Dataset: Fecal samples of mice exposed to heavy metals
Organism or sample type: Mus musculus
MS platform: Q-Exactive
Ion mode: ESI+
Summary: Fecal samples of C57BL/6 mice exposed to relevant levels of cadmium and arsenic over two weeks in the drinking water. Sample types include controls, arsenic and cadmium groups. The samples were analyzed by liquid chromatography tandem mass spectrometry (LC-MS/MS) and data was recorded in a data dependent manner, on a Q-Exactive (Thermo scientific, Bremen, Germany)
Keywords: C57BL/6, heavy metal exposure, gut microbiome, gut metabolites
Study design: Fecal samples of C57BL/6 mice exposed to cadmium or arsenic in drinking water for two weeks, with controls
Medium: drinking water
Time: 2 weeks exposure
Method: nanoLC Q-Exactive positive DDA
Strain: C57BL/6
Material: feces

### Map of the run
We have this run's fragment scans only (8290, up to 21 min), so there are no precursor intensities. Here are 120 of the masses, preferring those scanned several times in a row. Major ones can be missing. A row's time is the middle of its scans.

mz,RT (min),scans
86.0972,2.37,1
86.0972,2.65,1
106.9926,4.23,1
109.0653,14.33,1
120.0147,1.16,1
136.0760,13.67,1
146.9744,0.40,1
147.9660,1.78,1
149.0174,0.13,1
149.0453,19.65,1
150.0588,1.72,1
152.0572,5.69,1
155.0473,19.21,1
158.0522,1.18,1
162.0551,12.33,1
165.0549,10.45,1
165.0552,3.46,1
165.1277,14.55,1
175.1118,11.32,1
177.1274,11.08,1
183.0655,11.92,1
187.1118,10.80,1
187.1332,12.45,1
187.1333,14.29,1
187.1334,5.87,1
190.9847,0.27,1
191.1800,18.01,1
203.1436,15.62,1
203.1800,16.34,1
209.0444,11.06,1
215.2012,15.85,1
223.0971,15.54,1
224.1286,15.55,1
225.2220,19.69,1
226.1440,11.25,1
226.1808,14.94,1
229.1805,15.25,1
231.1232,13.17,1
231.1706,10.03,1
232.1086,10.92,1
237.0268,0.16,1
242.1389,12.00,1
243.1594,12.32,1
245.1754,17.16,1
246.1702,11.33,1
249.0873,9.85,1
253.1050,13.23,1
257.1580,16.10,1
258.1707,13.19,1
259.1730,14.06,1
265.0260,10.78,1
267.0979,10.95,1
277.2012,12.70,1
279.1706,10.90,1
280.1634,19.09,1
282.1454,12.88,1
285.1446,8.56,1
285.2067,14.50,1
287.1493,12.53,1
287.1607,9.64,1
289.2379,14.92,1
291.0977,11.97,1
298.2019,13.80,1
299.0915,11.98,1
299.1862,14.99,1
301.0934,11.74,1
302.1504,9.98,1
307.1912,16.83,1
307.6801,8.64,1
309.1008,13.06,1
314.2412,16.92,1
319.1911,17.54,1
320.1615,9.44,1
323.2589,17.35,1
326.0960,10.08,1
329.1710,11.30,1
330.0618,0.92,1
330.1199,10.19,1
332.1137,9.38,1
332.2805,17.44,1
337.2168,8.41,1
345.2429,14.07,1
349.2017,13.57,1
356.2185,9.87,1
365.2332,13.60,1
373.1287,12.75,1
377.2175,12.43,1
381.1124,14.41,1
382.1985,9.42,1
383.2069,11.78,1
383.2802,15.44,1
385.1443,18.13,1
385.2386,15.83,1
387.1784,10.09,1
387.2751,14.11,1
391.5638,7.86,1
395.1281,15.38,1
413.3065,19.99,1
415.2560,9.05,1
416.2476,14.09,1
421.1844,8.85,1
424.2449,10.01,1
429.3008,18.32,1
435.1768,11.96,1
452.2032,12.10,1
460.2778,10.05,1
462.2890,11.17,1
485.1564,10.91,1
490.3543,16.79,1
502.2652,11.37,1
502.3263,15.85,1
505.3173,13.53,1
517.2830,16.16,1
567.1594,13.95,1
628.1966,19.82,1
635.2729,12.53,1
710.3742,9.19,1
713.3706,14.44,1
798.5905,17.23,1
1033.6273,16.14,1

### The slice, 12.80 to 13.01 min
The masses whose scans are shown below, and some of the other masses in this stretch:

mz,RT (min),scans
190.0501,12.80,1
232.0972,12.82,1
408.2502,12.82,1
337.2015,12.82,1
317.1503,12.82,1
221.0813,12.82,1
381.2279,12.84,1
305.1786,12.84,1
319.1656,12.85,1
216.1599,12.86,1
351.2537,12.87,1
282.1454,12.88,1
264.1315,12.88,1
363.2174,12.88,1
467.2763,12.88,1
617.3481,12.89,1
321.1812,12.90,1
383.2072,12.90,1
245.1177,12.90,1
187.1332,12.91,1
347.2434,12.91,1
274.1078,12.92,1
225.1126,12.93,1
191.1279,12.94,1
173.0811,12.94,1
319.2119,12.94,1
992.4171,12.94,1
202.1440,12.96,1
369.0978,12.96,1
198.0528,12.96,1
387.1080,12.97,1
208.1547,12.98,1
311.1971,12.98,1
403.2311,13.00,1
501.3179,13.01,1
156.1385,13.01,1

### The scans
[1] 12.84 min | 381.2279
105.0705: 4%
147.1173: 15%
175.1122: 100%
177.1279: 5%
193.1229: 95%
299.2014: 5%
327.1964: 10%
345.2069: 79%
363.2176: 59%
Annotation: Composition C21H33O6+; not identified further. Estimated probability 0.99.
Assigned peaks:
363.2176 C21H31O5+ (loss of H2O)
345.2069 C21H29O4+ (loss of 2 H2O)
327.1964 C21H27O3+ (loss of 3 H2O)
299.2014 C20H27O2+
193.1229 C12H17O2+
177.1279 C12H17O+
175.1122 C12H15O+
147.1173 C11H15+
105.0705 C8H9+

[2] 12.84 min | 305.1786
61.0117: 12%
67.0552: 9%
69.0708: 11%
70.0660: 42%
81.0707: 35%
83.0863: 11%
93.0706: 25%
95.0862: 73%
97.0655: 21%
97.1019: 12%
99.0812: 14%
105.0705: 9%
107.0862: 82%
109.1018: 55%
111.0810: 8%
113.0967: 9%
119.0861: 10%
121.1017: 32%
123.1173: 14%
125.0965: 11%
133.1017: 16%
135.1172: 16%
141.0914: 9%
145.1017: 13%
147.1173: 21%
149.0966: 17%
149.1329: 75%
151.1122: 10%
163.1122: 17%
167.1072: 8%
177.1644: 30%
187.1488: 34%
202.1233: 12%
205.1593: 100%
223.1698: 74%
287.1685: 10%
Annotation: Candidate ion formulas, none certain: C18H26ClN2+ 0.11. By mass alone: 149.1329 C11H17+, 147.1173 C11H15+, 145.1017 C11H13+, 135.1172 C10H15+, 133.1017 C10H13+, 123.1173 C9H15+, 121.1017 C9H13+, 119.0861 C9H11+, 113.0967 C7H13O+, 109.1018 C8H13+, 107.0862 C8H11+, 105.0705 C8H9+, 99.0812 C6H11O+, 97.1019 C7H13+, 97.0655 C6H9O+, 95.0862 C7H11+, 93.0706 C7H9+, 83.0863 C6H11+, 81.0707 C6H9+, 70.0660 C4H8N+, 69.0708 C5H9+, 67.0552 C5H7+. Commonly read as 70.0660 (proline immonium), though other structures fit.

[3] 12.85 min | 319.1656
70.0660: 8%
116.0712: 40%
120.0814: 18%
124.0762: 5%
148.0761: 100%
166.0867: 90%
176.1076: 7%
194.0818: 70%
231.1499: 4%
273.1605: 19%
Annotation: Likely formula C17H22N2O4 ([M+H]+, ion C17H23N2O4+). Estimated probability 0.75.
Assigned peaks:
273.1605 C16H21N2O2+ (loss of CH2O2)
231.1499 C14H19N2O+ (loss of C3H4O3)
194.0818 C10H12NO3+
176.1076 C11H14NO+
166.0867 C9H12NO2+
148.0761 C9H10NO+
124.0762 C7H10NO+
120.0814 C8H10N+
116.0712 C5H10NO2+
70.0660 C4H8N+

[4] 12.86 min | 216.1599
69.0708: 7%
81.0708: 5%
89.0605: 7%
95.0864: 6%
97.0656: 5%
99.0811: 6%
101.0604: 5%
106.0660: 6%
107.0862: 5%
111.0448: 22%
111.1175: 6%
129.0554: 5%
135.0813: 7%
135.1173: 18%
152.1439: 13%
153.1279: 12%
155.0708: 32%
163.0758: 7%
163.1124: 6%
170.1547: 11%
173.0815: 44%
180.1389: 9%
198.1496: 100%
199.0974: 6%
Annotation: Likely formula C11H21NO3 ([M+H]+, ion C11H22NO3+). Estimated probability 0.76.
Assigned peaks:
198.1496 C11H20NO2+ (loss of H2O)
180.1389 C11H18NO+ (loss of 2 H2O)
170.1547 C10H20NO+ (loss of CH2O2)
163.1124 C11H15O+ (loss of 2 H2O + NH3)
153.1279 C10H17O+ (loss of CH5NO2)
152.1439 C10H18N+ (loss of CH2O2 + H2O)
135.1173 C10H15+
135.0813 C9H11O+
129.0554 C6H9O3+ (loss of C5H13N)
111.1175 C8H15+
111.0448 C6H7O2+
107.0862 C8H11+
106.0660 C7H8N+
101.0604 C5H9O2+
99.0811 C6H11O+
97.0656 C6H9O+
95.0864 C7H11+
81.0708 C6H9+
69.0708 C5H9+

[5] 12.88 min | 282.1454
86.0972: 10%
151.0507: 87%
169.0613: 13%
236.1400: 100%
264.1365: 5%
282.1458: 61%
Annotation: Likely formula C13H19N3O4 ([M+H]+, ion C13H20N3O4+). Estimated probability 0.97. Likely class: Carboxylic acids and derivatives.
Assigned peaks:
282.1458 C13H20N3O4+ (precursor)
264.1365 C13H18N3O3+ (loss of H2O)
236.1400 C12H18N3O2+ (loss of CH2O2)
169.0613 C7H9N2O3+
151.0507 C7H7N2O2+
86.0972 C5H12N+
Candidates for C13H19N3O4 [M+H]+, with the chance of each:
CCC(C)C(NC(=O)c1cc(N)cc(N)c1O)C(=O)O (in silico) 0.12
none of these 0.88

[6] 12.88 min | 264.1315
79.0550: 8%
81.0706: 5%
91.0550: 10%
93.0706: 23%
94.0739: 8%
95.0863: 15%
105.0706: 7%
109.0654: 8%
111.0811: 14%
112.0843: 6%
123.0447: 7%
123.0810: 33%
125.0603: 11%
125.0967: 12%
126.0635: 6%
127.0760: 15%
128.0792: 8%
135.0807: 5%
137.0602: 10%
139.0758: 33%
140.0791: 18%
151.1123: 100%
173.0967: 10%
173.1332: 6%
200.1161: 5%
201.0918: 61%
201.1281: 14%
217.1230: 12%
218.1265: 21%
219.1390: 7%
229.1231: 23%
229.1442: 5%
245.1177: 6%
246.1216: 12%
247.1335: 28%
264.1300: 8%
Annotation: Neutral losses: H2O to 246.1216, CH2O2 to 218.1265. By mass alone: 111.0811 C7H11O+, 109.0654 C7H9O+, 105.0706 C8H9+, 95.0863 C7H11+, 93.0706 C7H9+, 91.0550 C7H7+, 81.0706 C6H9+, 79.0550 C6H7+.

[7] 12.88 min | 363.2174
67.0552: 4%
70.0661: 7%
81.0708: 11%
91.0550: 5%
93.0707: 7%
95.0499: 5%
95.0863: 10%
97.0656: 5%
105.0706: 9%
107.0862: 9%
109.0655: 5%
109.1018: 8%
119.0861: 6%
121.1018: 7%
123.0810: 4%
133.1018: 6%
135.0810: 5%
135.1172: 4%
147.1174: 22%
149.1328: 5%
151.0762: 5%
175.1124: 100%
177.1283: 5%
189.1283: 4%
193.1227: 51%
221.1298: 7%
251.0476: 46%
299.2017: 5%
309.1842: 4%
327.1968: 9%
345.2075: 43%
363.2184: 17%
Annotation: Composition C21H31O5+; not identified further. Estimated probability 1.00.
Assigned peaks:
363.2184 C21H31O5+ (precursor)
345.2075 C21H29O4+ (loss of H2O)
327.1968 C21H27O3+ (loss of 2 H2O)
299.2017 C20H27O2+ (loss of CH2O2 + H2O)
193.1227 C12H17O2+
189.1283 C13H17O+
177.1283 C12H17O+
175.1124 C12H15O+
151.0762 C9H11O2+
149.1328 C11H17+
147.1174 C11H15+
135.1172 C10H15+
135.0810 C9H11O+
133.1018 C10H13+
123.0810 C8H11O+
121.1018 C9H13+
119.0861 C9H11+
109.1018 C8H13+
109.0655 C7H9O+
107.0862 C8H11+
105.0706 C8H9+
97.0656 C6H9O+
95.0863 C7H11+
95.0499 C6H7O+
93.0707 C7H9+
91.0550 C7H7+
81.0708 C6H9+
67.0552 C5H7+
Candidates for C21H30O5 [M+H]+, with the chance of each:
Poststerone, CC(=O)C1CCC2(O)C3=CC(=O)C4CC(O)C(O)CC4(C)C3CCC12C 0.12
Chaetopenoid D, CCC(C=CC=CC(=O)OC1C=CC2=CC(O)C(O)CC2(C)C1C)CO 0.11
none of these 0.77

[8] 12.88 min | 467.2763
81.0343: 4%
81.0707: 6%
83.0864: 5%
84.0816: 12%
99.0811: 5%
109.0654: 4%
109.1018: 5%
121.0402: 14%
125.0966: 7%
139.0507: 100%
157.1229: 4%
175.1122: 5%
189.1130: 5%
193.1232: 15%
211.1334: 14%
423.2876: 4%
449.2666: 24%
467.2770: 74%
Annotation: Candidate ion formulas, none certain: C24H39N2O7+ 0.84. Assuming C24H39N2O7+: fragments: 449.2666 C24H37N2O6+, 423.2876 C23H39N2O5+, 211.1334 C12H19O3+, 193.1232 C12H17O2+, 189.1130 C9H17O4+, 175.1122 C12H15O+, 157.1229 C9H17O2+, 139.0507 C6H7N2O2+, 125.0966 C8H13O+, 121.0402 C6H5N2O+, 109.1018 C8H13+, 109.0654 C7H9O+, 99.0811 C6H11O+, 84.0816 C5H10N+, 83.0864 C6H11+, 81.0707 C6H9+, 81.0343 C5H5O+. Neutral losses: H2O to 449.2666.

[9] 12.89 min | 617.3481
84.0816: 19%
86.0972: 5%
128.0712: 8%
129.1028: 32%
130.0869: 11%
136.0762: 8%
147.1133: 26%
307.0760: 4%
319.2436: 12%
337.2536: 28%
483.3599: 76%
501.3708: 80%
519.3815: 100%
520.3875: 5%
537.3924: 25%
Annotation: Likely formula C30H52N2O9S ([M+H]+, ion C30H53N2O9S+). Estimated probability 0.96. Likely class: Steroids and steroid derivatives.
Assigned peaks:
537.3924 C30H53N2O6+ (loss of SO3)
519.3815 C30H51N2O5+ (loss of H2O4S)
483.3599 C27H49NO6+•
147.1133 C6H15N2O2+
136.0762 C8H10NO+
130.0869 C6H12NO2+
129.1028 C6H13N2O+
128.0712 C6H10NO2+
86.0972 C5H12N+
84.0816 C5H10N+
Candidates for C30H52N2O9S [M+H]+, with the chance of each:
CC(CCC(=O)NC(CCCCN)C(=O)O)C1CCC2C3C(O)CC4CC(OS(=O)(=O)O)CCC4(C)C3CC(O)C12C (in silico) 0.11
none of these 0.89

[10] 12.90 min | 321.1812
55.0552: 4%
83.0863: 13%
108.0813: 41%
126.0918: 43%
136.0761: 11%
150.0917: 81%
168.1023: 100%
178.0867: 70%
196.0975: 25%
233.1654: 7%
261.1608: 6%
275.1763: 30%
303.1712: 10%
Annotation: Likely formula C17H24N2O4 ([M+H]+, ion C17H25N2O4+). Estimated probability 0.92.
Assigned peaks:
303.1712 C17H23N2O3+ (loss of H2O)
275.1763 C16H23N2O2+ (loss of CH2O2)
261.1608 C15H21N2O2+ (loss of C2H4O2)
233.1654 C14H21N2O+ (loss of C3H4O3)
196.0975 C10H14NO3+
178.0867 C10H12NO2+
168.1023 C9H14NO2+
150.0917 C9H12NO+
136.0761 C8H10NO+
126.0918 C7H12NO+
108.0813 C7H10N+
83.0863 C6H11+
55.0552 C4H7+

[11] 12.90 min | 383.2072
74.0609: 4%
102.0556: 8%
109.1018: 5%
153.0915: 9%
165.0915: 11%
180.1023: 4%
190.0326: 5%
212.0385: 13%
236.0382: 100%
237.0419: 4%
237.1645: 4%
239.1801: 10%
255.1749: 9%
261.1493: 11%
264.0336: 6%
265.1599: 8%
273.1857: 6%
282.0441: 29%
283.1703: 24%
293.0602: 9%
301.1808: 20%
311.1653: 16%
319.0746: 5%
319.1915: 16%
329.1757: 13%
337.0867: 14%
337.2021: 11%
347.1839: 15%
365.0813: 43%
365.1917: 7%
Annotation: Best ion formula, uncertain: C20H31O7+. Much of the strong signal is not assigned to this ion.

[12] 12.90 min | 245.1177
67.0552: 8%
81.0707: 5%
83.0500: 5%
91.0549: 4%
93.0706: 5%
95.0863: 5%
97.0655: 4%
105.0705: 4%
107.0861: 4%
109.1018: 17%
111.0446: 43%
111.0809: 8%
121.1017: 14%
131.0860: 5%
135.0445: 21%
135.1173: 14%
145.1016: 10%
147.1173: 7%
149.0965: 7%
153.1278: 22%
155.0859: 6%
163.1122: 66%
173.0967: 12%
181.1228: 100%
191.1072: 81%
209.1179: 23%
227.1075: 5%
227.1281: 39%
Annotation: Composition C15H17O3+; not identified further. Estimated probability 0.98.
Assigned peaks:
227.1075 C15H15O2+ (loss of H2O)
191.1072 C12H15O2+ (loss of C3H2O)
173.0967 C12H13O+ (loss of C3H4O2)
163.1122 C11H15O+ (loss of C4H2O2)
155.0859 C12H11+ (loss of C3H6O3)
149.0965 C10H13O+ (loss of C5H4O2)
147.1173 C11H15+ (loss of C4H2O3)
145.1016 C11H13+
135.0445 C8H7O2+
131.0860 C10H11+
121.1017 C9H13+
111.0809 C7H11O+
111.0446 C6H7O2+
109.1018 C8H13+
107.0861 C8H11+
105.0705 C8H9+
97.0655 C6H9O+
95.0863 C7H11+
93.0706 C7H9+
91.0549 C7H7+
83.0500 C5H7O+
81.0707 C6H9+
67.0552 C5H7+

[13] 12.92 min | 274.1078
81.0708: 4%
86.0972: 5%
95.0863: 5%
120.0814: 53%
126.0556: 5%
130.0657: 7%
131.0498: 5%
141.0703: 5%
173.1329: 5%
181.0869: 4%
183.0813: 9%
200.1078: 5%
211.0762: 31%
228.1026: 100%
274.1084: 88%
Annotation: Likely formula C15H15NO4 ([M+H]+, ion C15H16NO4+). Estimated probability 0.93.
Assigned peaks:
274.1084 C15H16NO4+ (precursor)
228.1026 C14H14NO2+ (loss of CH2O2)
211.0762 C14H11O2+ (loss of CH5NO2)
200.1078 C13H14NO+ (loss of C2H2O3)
183.0813 C13H11O+ (loss of C2H5NO3)
181.0869 C10H13O3+ (loss of C5H3NO)
141.0703 C11H9+
131.0498 C9H7O+
130.0657 C9H8N+
126.0556 C6H8NO2+
120.0814 C8H10N+
95.0863 C7H11+
81.0708 C6H9+

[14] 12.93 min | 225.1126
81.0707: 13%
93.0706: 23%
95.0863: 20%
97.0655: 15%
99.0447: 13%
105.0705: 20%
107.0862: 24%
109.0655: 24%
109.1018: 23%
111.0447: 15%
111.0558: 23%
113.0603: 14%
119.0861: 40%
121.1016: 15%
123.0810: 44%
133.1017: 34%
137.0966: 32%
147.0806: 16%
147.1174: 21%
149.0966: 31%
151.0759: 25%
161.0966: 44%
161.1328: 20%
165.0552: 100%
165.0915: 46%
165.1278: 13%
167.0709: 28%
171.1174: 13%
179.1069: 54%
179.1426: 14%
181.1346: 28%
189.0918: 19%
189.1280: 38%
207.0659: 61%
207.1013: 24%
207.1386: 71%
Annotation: Likely formula C12H16O4 ([M+H]+, ion C12H17O4+). Estimated probability 0.84.
Assigned peaks:
189.0918 C12H13O2+ (loss of 2 H2O)
179.1069 C11H15O2+ (loss of CH2O2)
167.0709 C9H11O3+ (loss of C3H6O)
165.0915 C10H13O2+ (loss of C2H4O2)
165.0552 C9H9O3+ (loss of C3H8O)
161.0966 C11H13O+ (loss of CH2O2 + H2O)
151.0759 C9H11O2+ (loss of C3H6O2)
149.0966 C10H13O+ (loss of C2H4O3)
147.1174 C11H15+ (loss of CH2O4)
147.0806 C10H11O+ (loss of C2H6O3)
137.0966 C9H13O+ (loss of C3H4O3)
133.1017 C10H13+ (loss of C2H4O4)
123.0810 C8H11O+
121.1016 C9H13+
119.0861 C9H11+
113.0603 C6H9O2+
111.0447 C6H7O2+
109.1018 C8H13+
109.0655 C7H9O+
107.0862 C8H11+
105.0705 C8H9+
99.0447 C5H7O2+
97.0655 C6H9O+
95.0863 C7H11+
93.0706 C7H9+
81.0707 C6H9+

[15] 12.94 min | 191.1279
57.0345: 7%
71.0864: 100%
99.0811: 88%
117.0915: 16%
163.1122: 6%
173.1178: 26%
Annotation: Likely formula C9H18O4 ([M+H]+, ion C9H19O4+). Estimated probability 0.99.
Assigned peaks:
173.1178 C9H17O3+ (loss of H2O)
117.0915 C6H13O2+ (loss of C3H6O2)
99.0811 C6H11O+ (loss of C3H8O3)
71.0864 C5H11+
57.0345 C3H5O+
Candidates for C9H18O4 [M+H]+, with the chance of each:
[(2R)-2,3-dihydroxypropyl] hexanoate, CCCCCC(=O)OCC(O)CO 0.49
none of these 0.51

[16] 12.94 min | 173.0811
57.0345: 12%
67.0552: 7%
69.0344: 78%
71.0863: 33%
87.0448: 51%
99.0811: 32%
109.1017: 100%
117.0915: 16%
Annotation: Composition C8H13O4+; not identified further. Possibly formed in the source. Estimated probability 0.99.
Assigned peaks:
117.0915 C6H13O2+ (loss of C2O2)
99.0811 C6H11O+ (loss of C2H2O3)
87.0448 C4H7O2+ (loss of C4H6O2)
71.0863 C5H11+
69.0344 C4H5O+
67.0552 C5H7+
57.0345 C3H5O+

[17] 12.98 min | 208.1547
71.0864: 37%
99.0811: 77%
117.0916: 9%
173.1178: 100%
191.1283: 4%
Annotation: Appears at about the same time as scan 15, and together they fit one molecule, C9H18O4, as [M+H]+ there and [M+NH4]+ here. [M+NH4]+ of C9H18O4; best candidate, uncertain: [(2R)-2,3-dihydroxypropyl] hexanoate, CCCCCC(=O)OCC(O)CO. Estimated probability 0.53.
Assigned peaks:
191.1283 C9H19O4+ (loss of NH3)
173.1178 C9H17O3+ (loss of H2O + NH3)
117.0916 C6H13O2+ (loss of C3H9NO2)
99.0811 C6H11O+
71.0864 C5H11+
Candidates for C9H18O4 [M+NH4]+, with the chance of each:
[(2R)-2,3-dihydroxypropyl] hexanoate, CCCCCC(=O)OCC(O)CO 0.53
none of these 0.47

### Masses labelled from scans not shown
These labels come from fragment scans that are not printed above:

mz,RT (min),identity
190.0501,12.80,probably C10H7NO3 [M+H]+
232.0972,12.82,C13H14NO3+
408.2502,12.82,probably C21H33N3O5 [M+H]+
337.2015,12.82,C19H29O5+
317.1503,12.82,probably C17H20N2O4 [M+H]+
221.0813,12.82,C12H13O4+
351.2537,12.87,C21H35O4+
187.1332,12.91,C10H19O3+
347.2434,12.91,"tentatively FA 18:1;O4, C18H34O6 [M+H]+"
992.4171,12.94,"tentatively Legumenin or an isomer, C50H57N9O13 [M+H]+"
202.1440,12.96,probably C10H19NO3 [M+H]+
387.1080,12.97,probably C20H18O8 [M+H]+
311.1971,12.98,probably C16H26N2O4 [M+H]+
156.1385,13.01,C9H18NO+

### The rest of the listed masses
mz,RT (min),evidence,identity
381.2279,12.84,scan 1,C21H33O6+
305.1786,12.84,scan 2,no label
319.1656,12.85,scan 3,probably C17H22N2O4 [M+H]+
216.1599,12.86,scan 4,probably C11H21NO3 [M+H]+
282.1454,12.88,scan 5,probably C13H19N3O4 [M+H]+
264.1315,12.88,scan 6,no label
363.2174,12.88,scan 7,C21H31O5+
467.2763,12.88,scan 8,no label
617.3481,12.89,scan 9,probably C30H52N2O9S [M+H]+
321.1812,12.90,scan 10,probably C17H24N2O4 [M+H]+
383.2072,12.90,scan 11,tentatively C20H31O7+ (the spectrum may be mixed)
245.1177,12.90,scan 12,C15H17O3+
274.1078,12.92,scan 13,probably C15H15NO4 [M+H]+
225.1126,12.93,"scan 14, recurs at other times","probably C12H16O4 [M+H]+ (perhaps background, or a peak's tail)"
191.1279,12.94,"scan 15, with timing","probably [M+H]+ of the molecule that gives 208.1547 (tentatively [(2R)-2,3-dihydroxypropyl] hexanoate)"
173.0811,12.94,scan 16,C8H13O4+
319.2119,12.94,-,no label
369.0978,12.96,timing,probably [M+H-H2O]+ of the molecule that gives 387.1080 (C20H18O8)
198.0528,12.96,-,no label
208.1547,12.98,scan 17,"tentatively [(2R)-2,3-dihydroxypropyl] hexanoate, C9H18O4 [M+NH4]+"
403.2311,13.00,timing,"probably [2M+Na]+ of the molecule that gives 208.1547 (tentatively [(2R)-2,3-dihydroxypropyl] hexanoate)"
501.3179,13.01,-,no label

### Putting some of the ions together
- At 12.97 min, 2 masses probably come from one molecule, C20H18O8: 387.1080 [M+H]+ and 369.0978 [M+H-H2O]+.
- At 12.98 min, 3 masses probably come from one molecule, tentatively [(2R)-2,3-dihydroxypropyl] hexanoate (C9H18O4): 208.1547 [M+NH4]+, 191.1279 [M+H]+ and 403.2311 [2M+Na]+.